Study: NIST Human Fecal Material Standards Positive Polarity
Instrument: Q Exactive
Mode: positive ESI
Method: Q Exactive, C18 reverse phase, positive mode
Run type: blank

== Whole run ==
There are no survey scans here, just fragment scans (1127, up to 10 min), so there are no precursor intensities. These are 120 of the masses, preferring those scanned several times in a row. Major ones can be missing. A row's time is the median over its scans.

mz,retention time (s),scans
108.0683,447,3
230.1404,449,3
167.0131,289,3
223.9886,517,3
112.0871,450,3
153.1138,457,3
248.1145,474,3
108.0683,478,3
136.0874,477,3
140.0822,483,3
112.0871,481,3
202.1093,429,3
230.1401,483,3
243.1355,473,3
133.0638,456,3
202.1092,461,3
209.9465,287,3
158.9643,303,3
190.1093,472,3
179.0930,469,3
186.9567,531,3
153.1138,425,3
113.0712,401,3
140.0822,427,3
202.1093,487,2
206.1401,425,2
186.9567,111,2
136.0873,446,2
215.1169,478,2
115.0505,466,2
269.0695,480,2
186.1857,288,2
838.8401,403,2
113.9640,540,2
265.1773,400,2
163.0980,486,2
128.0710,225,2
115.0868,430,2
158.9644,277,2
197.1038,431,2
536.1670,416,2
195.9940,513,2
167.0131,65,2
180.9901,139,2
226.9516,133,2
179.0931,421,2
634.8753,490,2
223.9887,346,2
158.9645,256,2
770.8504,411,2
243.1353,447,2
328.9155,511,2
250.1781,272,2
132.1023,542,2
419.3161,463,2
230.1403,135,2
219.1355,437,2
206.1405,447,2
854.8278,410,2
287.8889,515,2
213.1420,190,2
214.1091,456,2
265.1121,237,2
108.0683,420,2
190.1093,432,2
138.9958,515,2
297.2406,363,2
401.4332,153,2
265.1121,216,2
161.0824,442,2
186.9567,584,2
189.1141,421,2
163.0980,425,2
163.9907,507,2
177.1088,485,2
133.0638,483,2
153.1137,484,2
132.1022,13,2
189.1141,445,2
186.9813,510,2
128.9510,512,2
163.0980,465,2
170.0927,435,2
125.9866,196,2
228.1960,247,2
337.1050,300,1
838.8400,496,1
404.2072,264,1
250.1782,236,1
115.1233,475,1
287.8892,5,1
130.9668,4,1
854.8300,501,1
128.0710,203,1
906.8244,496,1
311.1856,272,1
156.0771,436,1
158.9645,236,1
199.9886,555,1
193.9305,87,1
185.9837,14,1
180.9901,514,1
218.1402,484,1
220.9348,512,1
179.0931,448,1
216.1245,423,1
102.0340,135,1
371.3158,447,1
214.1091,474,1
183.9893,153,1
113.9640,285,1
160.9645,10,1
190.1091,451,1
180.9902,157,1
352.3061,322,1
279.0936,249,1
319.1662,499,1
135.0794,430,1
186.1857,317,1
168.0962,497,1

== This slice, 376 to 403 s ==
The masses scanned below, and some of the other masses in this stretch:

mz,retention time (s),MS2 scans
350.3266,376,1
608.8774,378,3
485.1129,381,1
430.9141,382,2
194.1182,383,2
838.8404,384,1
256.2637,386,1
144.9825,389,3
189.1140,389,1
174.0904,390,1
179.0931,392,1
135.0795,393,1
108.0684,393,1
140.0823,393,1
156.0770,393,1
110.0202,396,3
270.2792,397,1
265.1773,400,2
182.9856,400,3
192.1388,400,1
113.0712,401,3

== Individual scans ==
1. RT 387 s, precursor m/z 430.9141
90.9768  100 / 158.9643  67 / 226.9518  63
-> Reads as salt cluster ion.

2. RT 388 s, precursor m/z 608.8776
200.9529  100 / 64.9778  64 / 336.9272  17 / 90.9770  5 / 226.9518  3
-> Reads as inorganic or metal-containing ion.

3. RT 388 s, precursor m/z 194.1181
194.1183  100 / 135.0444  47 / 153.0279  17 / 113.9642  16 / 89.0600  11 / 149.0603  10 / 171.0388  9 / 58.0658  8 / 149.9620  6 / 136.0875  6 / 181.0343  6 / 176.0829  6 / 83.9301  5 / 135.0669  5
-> C11H16NO2+; most likely C11H15NO2 as [M+H]+. No structure assigned.
Assigned peaks: 58.0658 = C3H8N+ | 135.0444 = C8H7O2+ loss of C3H9N | 149.0603 = C9H9O2+ loss of C2H7N | 176.0829 = C11H12O2+• | 194.1183 = C11H16NO2+ (precursor)
Ranked candidates for C11H15NO2 [M+H]+: 1,3-Benzodioxolylbutanamine, CCC(N)Cc1ccc2c(c1)OCO2: 0.06 | CCC(N)Cc1ccc2cc1OCO2: 0.04 | not listed: 0.90

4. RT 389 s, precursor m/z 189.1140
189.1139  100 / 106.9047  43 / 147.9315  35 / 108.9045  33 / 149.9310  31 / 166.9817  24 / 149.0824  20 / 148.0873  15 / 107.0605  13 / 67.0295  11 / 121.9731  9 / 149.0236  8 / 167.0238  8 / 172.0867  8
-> Tentative composition C10H13N4+. Another ion of the same compound would help confirm this. Some main peaks are unassigned, so the spectrum may be mixed.

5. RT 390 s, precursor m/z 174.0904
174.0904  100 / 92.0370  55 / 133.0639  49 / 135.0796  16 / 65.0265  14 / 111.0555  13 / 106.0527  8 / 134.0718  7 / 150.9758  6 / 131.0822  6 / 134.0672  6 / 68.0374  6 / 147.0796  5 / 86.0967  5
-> Low-mass fragments fit 86.0967 C5H12N+. Formula: undetermined. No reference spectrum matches.

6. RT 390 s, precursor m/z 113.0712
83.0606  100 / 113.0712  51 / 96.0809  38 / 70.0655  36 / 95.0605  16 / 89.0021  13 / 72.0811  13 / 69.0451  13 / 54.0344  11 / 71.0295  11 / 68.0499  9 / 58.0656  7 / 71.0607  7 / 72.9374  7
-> C5H9N2O+; most likely C5H8N2O as [M+H]+. No structure assigned.
Assigned peaks: 54.0344 = C3H4N+ loss of C2H5NO | 58.0656 = C3H8N+ loss of C2HNO | 68.0499 = C4H6N+ loss of CH3NO | 69.0451 = C3H5N2+ loss of C2H4O | 70.0655 = C4H8N+ loss of HNCO | 71.0607 = C3H7N2+ loss of C2H2O | 83.0606 = C4H7N2+ loss of CH2O | 95.0605 = C5H7N2+ loss of H2O | 113.0712 = C5H9N2O+ (precursor)

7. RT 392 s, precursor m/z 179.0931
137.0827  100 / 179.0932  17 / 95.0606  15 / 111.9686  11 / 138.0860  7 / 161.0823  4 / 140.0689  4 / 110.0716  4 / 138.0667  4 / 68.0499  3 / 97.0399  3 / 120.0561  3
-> C8H11N4O+; most likely C8H10N4O as [M+H]+. No structure assigned.
Assigned peaks: 95.0606 = C5H7N2+ loss of C3H4N2O | 137.0827 = C6H9N4+ loss of C2H2O | 161.0823 = C8H9N4+ loss of H2O | 179.0932 = C8H11N4O+ (precursor)

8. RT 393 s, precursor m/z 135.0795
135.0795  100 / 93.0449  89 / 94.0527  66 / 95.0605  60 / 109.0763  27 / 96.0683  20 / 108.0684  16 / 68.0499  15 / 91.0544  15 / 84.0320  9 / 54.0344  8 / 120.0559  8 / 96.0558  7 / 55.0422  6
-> Losses from the precursor: HCN to 108.0684. Low-mass fragments fit 120.0559 C6H6N3+, 96.0558 C4H6N3+, 95.0605 C5H7N2+, 93.0449 C5H5N2+, 91.0544 C7H7+, 68.0499 C4H6N+. Formula: undetermined. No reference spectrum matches.

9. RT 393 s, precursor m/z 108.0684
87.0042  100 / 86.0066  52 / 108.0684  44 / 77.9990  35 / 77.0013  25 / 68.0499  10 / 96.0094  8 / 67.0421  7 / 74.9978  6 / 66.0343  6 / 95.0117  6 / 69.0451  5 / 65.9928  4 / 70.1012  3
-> Low-mass fragments fit 68.0499 C4H6N+, 66.0343 C4H4N+. Formula: undetermined. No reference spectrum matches.

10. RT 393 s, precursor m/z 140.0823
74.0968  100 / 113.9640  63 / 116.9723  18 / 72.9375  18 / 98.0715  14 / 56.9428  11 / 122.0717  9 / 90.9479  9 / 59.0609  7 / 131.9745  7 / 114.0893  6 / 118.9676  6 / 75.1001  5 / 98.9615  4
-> The ion is C6H10N3O+. This scan alone may not settle the call.

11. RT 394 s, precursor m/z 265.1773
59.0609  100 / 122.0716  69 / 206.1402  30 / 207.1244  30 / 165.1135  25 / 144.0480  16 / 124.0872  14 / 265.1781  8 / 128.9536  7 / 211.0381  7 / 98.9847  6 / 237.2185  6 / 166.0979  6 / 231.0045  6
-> Formula candidates: C12H21N6O+ 0.54. The first would be C12H20N6O as [M+H]+. If C12H21N6O+: fragments: 207.1244 C10H15N4O+, 206.1402 C10H16N5+, 166.0979 C8H12N3O+, 165.1135 C8H13N4+, 124.0872 C6H10N3+, 122.0716 C6H8N3+, 59.0609 C2H7N2+. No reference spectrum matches.

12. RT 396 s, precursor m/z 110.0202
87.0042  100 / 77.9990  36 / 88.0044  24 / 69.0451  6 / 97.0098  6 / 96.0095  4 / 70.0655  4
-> Reads as inorganic or metal-containing ion.

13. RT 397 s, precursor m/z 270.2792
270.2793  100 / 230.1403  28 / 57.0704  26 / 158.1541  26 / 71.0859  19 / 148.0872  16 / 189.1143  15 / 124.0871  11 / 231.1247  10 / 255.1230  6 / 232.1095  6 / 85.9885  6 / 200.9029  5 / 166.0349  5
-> C17H36NO+; most likely C17H35NO as [M+H]+. No structure assigned.

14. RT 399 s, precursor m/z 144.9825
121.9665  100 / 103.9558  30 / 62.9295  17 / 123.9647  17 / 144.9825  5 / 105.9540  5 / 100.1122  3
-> Reads as inorganic or metal-containing ion.

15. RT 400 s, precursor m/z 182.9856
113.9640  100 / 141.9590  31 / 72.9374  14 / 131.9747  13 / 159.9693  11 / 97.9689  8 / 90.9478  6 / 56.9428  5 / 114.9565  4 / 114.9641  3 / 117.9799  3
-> Reads as inorganic or metal-containing ion.

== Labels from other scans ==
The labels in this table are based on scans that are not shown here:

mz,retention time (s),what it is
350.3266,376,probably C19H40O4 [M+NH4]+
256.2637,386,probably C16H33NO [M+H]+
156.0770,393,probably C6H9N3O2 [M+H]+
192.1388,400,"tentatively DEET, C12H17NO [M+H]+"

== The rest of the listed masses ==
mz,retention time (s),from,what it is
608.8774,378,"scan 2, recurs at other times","probably an inorganic or metal-containing ion (perhaps background, or a peak's tail)"
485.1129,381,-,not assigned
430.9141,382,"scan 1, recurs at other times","probably a salt cluster ion (perhaps background, or a peak's tail)"
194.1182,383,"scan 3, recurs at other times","probably C11H15NO2 [M+H]+ (perhaps background, or a peak's tail)"
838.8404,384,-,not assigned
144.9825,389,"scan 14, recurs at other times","probably an inorganic or metal-containing ion (perhaps background, or a peak's tail)"
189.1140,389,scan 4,tentatively C10H13N4+ (the spectrum may be mixed)
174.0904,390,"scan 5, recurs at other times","not assigned (perhaps background, or a peak's tail)"
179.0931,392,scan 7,probably C8H10N4O [M+H]+
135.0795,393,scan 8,not assigned
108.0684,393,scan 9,not assigned
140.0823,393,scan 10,probably C6H10N3O+
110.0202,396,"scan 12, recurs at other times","probably an inorganic or metal-containing ion (perhaps background, or a peak's tail)"
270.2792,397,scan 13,probably C17H35NO [M+H]+
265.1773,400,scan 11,not assigned
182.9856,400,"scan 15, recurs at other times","probably an inorganic or metal-containing ion (perhaps background, or a peak's tail)"
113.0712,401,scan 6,probably C5H8N2O [M+H]+